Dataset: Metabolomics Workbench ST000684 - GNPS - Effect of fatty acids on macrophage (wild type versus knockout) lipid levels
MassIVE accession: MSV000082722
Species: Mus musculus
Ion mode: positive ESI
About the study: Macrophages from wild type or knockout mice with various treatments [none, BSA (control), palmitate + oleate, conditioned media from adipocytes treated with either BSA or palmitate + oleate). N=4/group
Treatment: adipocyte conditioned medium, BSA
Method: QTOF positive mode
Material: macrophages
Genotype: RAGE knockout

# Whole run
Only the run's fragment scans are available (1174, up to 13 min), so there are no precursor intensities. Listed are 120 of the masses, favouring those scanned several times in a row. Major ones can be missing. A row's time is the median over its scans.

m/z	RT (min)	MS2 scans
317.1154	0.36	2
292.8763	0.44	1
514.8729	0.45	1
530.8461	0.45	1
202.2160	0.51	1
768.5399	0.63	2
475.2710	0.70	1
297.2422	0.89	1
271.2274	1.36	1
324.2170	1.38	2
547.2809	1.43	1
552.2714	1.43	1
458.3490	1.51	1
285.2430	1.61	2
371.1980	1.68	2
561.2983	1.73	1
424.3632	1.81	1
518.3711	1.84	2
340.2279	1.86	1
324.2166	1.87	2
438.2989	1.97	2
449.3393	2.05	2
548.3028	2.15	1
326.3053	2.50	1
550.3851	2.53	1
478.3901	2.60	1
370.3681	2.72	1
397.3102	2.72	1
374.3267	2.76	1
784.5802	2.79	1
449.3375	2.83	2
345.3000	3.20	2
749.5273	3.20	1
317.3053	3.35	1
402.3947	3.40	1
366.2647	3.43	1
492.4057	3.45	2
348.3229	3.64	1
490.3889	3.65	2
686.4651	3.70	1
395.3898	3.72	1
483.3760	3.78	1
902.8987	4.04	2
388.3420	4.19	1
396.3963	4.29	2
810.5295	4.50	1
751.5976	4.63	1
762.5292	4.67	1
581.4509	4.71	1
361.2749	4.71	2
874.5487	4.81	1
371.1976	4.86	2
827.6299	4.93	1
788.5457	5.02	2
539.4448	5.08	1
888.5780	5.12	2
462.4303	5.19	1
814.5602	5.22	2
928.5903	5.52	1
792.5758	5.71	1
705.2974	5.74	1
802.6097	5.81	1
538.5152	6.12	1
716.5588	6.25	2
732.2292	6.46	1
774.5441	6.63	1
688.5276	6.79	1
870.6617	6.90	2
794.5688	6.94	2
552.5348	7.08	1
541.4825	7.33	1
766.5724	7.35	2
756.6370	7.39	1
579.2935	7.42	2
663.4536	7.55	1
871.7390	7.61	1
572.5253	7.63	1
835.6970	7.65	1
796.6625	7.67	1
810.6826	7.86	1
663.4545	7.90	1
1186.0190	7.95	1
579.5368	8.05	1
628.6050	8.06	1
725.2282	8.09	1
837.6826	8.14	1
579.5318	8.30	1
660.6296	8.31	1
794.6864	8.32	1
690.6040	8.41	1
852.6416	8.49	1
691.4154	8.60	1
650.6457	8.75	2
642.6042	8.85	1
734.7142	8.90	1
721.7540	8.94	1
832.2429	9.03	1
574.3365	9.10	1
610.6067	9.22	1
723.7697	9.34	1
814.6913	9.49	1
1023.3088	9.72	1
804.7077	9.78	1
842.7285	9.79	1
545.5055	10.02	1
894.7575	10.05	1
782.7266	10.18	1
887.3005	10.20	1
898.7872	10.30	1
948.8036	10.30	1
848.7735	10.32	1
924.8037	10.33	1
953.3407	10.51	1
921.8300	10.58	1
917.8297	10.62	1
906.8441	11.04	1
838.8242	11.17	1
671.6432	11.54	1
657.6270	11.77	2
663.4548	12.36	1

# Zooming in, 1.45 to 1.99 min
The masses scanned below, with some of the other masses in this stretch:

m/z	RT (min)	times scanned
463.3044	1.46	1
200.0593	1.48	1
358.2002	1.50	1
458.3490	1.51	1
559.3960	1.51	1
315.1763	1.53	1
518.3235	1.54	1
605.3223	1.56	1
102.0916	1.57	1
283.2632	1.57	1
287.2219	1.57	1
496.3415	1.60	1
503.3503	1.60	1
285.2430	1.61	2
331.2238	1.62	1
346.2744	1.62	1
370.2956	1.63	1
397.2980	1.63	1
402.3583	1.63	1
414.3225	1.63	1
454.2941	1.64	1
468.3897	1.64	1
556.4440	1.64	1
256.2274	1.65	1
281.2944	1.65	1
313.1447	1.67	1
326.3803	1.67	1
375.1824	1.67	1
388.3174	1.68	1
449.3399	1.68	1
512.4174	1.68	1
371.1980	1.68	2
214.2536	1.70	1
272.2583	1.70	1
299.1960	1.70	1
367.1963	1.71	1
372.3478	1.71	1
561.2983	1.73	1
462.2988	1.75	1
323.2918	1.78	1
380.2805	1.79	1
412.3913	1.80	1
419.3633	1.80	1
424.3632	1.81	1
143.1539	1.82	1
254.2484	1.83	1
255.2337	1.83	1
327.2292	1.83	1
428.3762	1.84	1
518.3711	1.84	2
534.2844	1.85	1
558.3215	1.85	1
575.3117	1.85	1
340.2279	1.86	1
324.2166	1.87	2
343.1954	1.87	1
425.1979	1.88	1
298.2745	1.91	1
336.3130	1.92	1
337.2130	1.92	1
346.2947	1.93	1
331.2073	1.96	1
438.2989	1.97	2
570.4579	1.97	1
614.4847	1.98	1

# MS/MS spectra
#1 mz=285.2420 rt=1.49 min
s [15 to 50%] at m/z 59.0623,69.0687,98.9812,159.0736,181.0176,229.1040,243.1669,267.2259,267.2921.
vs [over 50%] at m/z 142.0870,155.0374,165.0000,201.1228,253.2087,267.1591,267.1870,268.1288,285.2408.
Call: Tentative composition C17H33O3+. A better scan would help confirm this.

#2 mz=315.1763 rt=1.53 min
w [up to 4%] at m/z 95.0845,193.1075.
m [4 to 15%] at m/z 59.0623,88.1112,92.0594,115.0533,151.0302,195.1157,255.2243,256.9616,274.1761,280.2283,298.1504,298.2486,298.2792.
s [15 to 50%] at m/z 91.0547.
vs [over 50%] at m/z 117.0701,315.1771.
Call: Small ions: 117.0701 C9H9+, 91.0547 C7H7+. Often a marker: 91.0547 (benzyl or tropylium); isomers are possible. Candidate ion formulas, none certain: C11H27N2O8+, score 0.08. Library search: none.

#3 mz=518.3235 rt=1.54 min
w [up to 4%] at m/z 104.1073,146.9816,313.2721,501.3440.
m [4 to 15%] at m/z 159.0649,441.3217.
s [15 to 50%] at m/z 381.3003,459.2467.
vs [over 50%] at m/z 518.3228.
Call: Likely the lipid LPC 16:0 (C24H50NO7P, [M+Na]+).
Fragment ions: m/z 104.1073 C5H14NO+ | m/z 146.9816 C2H5NaO4P+ | m/z 159.0649 C7H11O4+ | m/z 313.2721 C19H37O3+ | m/z 381.3003 C23H41O4+ | m/z 459.2467 C21H41NaO7P+ (loss of C3H9N) | m/z 518.3228 C24H50NNaO7P+ precursor

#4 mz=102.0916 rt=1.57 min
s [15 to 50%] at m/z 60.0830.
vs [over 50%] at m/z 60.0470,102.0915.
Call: Tentative composition C5H12NO+.

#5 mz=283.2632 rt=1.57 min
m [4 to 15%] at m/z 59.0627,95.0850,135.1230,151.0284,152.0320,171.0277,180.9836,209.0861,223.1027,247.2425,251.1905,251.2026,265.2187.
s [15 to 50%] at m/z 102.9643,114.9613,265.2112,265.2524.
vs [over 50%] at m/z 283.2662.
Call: Tentative composition C18H35O2+.

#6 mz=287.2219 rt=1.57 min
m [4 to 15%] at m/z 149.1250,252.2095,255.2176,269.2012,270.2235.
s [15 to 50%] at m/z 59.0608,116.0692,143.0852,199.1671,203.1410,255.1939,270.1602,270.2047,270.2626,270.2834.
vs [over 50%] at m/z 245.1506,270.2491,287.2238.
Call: Small ions: 59.0608 C2H7N2+. No formula scored well. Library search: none.

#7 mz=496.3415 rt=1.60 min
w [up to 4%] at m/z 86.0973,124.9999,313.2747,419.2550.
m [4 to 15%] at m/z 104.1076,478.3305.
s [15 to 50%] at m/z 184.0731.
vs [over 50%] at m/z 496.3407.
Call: Comes out with scan 3, and the two masses fit one molecule, C24H50NO7P, as [M+Na]+ there and [M+H]+ here. Lipid: LPC 16:0 (C24H50NO7P, [M+H]+). Branching and the place of the chain on the backbone are not determined.
Fragment ions: m/z 104.1076 C5H14NO+ | m/z 124.9999 C2H6O4P+ | m/z 184.0731 C5H15NO4P+ | m/z 313.2747 C19H37O3+ | m/z 478.3305 C24H49NO6P+ (loss of H2O) | m/z 496.3407 C24H51NO7P+ precursor

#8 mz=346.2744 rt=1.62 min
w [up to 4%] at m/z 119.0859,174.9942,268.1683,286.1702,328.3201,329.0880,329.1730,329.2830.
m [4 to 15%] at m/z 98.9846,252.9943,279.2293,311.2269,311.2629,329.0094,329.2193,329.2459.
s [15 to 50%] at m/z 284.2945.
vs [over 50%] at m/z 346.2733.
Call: Tentative composition C22H36NO2+.

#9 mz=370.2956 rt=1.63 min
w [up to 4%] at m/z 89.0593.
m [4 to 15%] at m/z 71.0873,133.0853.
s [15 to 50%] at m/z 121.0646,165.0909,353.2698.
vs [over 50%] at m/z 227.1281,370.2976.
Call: Level 3: C21H36O4 | [M+NH4]+ | MG 18:3 or isomer. Double-bond position and branching are not determined. Class: monoacylglycerol.
Fragment ions: m/z 121.0646 C8H9O+ | m/z 165.0909 C10H13O2+ | m/z 227.1281 C12H19O4+ | m/z 370.2976 C21H40NO4+ precursor

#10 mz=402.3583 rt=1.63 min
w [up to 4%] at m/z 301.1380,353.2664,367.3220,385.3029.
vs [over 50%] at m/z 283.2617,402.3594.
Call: Tentative composition C23H48NO4+. A better scan would help confirm this.
Fragment ions: m/z 283.2617 C18H35O2+ | m/z 367.3220 C23H43O3+ (loss of H2O + NH3) | m/z 402.3594 C23H48NO4+ precursor

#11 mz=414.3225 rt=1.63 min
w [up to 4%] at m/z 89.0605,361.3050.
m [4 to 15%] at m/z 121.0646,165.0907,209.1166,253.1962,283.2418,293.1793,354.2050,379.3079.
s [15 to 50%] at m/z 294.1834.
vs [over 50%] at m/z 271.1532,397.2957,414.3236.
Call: Ion formula C23H44NO5+; adduct and structure open.
Fragment ions: m/z 121.0646 C8H9O+ | m/z 165.0907 C10H13O2+ | m/z 209.1166 C12H17O3+ | m/z 271.1532 C14H23O5+ | m/z 283.2418 C21H31+ | m/z 397.2957 C23H41O5+ (loss of NH3) | m/z 414.3236 C23H44NO5+ precursor

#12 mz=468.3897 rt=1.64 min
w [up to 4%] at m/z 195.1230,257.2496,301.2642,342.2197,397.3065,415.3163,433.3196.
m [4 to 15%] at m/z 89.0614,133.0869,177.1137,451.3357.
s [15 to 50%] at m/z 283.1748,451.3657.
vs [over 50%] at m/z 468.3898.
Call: Tentative composition C24H54NO7+. A better scan would help confirm this.

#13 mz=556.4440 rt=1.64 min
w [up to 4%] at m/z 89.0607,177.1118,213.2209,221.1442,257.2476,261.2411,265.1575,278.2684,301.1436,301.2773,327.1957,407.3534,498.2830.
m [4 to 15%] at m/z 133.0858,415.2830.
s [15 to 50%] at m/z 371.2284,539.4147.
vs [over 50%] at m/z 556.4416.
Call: [M+NH4]+ of C28H58O9; a weak lead is Octaethylene glycol monododecyl ether, CCCCCCCCCCCCOCCOCCOCCOCCOCCOCCOCCOCCO or something close to it. Likely class: Organooxygen compounds.
Fragment ions: m/z 133.0858 C6H13O3+ | m/z 177.1118 C8H17O4+ | m/z 213.2209 C14H29O+ | m/z 257.2476 C16H33O2+ | m/z 261.2411 C15H33O3+ | m/z 301.2773 C21H35N+• | m/z 371.2284 C16H35O9+ | m/z 539.4147 C28H59O9+ (loss of NH3) | m/z 556.4416 C28H62NO9+ precursor

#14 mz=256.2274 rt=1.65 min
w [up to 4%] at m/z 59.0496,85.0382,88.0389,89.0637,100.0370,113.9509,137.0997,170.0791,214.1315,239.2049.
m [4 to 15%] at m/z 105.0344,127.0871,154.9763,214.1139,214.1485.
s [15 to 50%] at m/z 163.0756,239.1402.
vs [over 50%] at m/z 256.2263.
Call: Small ions: 88.0389 C3H6NO2+, 59.0496 C3H7O+. No formula scored well. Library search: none.

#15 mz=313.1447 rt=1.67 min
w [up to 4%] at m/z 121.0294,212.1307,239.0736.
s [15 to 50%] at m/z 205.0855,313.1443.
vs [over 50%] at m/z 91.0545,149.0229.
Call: Likely Benzyl butyl phthalate, CCCCOC(=O)c1ccccc1C(=O)OCc1ccccc1 or a close isomer (C19H20O4, [M+H]+). Likely class: Benzene and substituted derivatives.
Fragment ions: m/z 91.0545 C7H7+ | m/z 149.0229 C8H5O3+ | m/z 205.0855 C12H13O3+ | m/z 313.1443 C19H21O4+ precursor
Chance of each structure for C19H20O4 [M+H]+: 0.45 Benzyl butyl phthalate, CCCCOC(=O)c1ccccc1C(=O)OCc1ccccc1 | 0.55 other

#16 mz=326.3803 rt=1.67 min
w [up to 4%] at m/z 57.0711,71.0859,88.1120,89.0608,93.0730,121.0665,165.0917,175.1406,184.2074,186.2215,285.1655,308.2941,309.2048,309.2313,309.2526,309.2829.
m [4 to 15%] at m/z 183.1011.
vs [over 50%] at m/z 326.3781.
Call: Tentative composition C22H48N+.

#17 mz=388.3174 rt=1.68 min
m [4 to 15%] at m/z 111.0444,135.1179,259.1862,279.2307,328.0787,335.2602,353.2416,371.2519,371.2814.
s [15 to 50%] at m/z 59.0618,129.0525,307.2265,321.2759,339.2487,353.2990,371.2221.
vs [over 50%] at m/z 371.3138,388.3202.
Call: Small ions: 111.0444 C6H7O2+. No formula scored well. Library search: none.

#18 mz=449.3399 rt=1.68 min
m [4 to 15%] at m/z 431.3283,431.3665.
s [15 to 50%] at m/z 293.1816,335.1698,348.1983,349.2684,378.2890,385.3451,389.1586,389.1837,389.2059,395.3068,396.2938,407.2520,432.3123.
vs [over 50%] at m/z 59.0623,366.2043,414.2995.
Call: Neutral losses: NH3 to 432.3123, H2O to 431.3283, 3 H2O to 395.3068. No formula scored well. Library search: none.

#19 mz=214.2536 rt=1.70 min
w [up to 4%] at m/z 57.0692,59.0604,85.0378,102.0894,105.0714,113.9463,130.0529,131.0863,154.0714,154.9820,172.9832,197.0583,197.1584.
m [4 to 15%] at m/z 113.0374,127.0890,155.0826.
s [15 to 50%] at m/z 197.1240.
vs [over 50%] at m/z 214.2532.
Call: Tentative composition C14H32N+.

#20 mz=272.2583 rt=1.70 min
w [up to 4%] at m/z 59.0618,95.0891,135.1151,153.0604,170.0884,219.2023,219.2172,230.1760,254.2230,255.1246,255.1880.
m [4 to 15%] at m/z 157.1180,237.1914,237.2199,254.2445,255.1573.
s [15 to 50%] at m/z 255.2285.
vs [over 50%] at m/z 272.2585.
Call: Tentative composition C16H34NO2+.

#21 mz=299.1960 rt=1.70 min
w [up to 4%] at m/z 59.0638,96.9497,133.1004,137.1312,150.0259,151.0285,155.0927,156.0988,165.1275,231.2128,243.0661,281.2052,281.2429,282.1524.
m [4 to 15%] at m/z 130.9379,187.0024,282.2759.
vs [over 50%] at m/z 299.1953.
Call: Small ions: 165.1275 C11H17O+, 133.1004 C10H13+. No formula scored well. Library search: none.

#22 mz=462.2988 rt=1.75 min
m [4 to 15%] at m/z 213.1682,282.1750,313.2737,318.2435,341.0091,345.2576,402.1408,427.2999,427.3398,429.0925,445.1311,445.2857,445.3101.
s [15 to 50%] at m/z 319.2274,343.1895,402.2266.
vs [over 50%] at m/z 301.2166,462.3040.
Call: Candidate ion formulas, none certain: C23H45NO6P+, score 0.81. The first would be C23H44NO6P as [M+H]+. Assuming C23H45NO6P+: assigned product ions: 319.2274 C20H31O3+, 318.2435 C20H32NO2+, 313.2737 C19H37O3+, 301.2166 C20H29O2+. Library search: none.

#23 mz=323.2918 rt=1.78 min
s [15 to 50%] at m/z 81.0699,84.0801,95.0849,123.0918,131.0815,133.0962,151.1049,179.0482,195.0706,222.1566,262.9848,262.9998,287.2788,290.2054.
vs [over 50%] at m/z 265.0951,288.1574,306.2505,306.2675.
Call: Small ions: 123.0918 C7H11N2+, 95.0849 C7H11+, 84.0801 C5H10N+, 81.0699 C6H9+. Often a marker: 84.0801 (lysine or pipecolate immonium); isomers are possible. No formula scored well. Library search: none.

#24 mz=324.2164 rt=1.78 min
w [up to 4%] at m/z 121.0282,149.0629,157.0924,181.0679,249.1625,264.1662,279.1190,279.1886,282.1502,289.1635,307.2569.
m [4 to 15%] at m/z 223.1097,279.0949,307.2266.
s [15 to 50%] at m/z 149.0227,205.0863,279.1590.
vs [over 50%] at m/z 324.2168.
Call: Tentative composition C18H30NO4+. A better scan would help confirm this.
Fragment ions: m/z 121.0282 C7H5O2+ | m/z 149.0227 C8H5O3+ | m/z 279.1590 C16H23O4+ (loss of C2H7N) | m/z 324.2168 C18H30NO4+ precursor

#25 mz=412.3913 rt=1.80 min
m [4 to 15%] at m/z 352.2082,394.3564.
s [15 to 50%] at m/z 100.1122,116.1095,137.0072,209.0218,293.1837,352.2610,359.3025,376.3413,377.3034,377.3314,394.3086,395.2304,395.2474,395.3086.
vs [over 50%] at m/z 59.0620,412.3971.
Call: Small ions: 100.1122 C6H14N+. No formula scored well. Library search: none.

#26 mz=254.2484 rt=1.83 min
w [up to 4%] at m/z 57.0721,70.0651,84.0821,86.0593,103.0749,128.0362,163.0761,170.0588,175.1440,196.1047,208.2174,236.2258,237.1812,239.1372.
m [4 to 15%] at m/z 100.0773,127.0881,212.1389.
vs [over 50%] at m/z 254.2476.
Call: Tentative composition C16H32NO+. This ion alone may not settle the call.

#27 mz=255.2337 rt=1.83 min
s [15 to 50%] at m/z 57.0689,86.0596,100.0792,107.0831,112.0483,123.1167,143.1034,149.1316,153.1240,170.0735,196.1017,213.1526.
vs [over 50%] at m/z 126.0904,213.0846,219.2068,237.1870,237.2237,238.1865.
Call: Ion formula C16H31O2+; adduct and structure open. A better scan would help confirm this.

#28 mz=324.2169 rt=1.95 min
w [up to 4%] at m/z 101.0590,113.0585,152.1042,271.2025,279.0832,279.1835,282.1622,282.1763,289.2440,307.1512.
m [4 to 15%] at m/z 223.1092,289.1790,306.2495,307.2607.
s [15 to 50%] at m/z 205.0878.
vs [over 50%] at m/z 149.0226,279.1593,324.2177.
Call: Tentative composition C18H30NO4+. A better scan would help confirm this.
Fragment ions: m/z 101.0590 C5H9O2+ | m/z 149.0226 C8H5O3+ | m/z 279.1593 C16H23O4+ (loss of C2H7N) | m/z 289.1790 C18H25O3+ (loss of H2O + NH3) | m/z 324.2177 C18H30NO4+ precursor

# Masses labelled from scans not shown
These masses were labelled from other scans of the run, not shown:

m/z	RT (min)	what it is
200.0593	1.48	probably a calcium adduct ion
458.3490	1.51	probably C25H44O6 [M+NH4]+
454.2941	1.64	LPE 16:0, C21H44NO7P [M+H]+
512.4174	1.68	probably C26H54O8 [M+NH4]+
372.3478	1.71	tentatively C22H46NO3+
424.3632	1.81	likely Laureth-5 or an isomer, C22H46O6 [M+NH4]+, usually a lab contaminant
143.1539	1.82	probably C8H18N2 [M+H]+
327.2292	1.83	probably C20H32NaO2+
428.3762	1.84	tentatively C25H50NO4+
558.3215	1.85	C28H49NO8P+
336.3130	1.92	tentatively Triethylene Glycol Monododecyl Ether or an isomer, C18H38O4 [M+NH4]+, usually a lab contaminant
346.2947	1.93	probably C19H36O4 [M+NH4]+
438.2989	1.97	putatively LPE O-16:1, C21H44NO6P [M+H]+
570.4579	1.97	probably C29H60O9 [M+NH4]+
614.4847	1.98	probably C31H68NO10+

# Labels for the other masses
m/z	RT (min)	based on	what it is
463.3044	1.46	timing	probably [M+Na]+ of the molecule that gives 458.3490 (C25H44O6)
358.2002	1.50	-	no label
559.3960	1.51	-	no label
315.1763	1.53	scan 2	no label
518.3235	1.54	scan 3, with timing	probably [M+Na]+ of the molecule that gives 496.3415 (LPC 16:0)
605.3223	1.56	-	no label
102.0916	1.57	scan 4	tentatively C5H12NO+
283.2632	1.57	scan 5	tentatively C18H35O2+
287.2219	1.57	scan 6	no label
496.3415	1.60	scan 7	LPC 16:0, C24H50NO7P [M+H]+
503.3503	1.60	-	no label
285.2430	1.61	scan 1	tentatively C17H33O3+
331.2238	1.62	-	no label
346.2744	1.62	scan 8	tentatively C22H36NO2+
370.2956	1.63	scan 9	tentatively MG 18:3 or an isomer, C21H36O4 [M+NH4]+
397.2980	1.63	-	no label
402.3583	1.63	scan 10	tentatively C23H48NO4+
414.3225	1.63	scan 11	C23H44NO5+
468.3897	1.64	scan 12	tentatively C24H54NO7+
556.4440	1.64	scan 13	tentatively Octaethylene glycol monododecyl ether or an isomer, C28H58O9 [M+NH4]+, usually a lab contaminant
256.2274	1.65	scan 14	no label
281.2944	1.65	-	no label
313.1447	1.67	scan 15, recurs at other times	likely Benzyl butyl phthalate or an isomer, C19H20O4 [M+H]+, usually a lab contaminant (perhaps background, or a peak's tail)
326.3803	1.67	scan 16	tentatively C22H48N+
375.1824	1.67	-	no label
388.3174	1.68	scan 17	no label
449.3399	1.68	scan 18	no label
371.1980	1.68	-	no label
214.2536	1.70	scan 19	tentatively C14H32N+
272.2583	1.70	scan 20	tentatively C16H34NO2+
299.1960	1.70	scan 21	no label
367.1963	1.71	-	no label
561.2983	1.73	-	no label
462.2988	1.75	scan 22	no label
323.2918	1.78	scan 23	no label
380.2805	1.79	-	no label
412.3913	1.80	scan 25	no label
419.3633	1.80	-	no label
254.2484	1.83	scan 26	tentatively C16H32NO+
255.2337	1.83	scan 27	probably C16H31O2+
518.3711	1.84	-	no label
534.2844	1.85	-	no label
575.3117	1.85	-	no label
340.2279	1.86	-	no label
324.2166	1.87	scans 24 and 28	tentatively C18H30NO4+
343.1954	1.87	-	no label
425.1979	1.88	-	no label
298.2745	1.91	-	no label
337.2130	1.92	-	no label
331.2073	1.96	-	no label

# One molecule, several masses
- At 1.51 min, 2 masses probably come from one molecule, C25H44O6: 458.3490 [M+NH4]+ and 463.3044 [M+Na]+.
- At 1.60 min, 2 masses probably come from one molecule, LPC 16:0 (C24H50NO7P): 496.3415 [M+H]+ and 518.3235 [M+Na]+.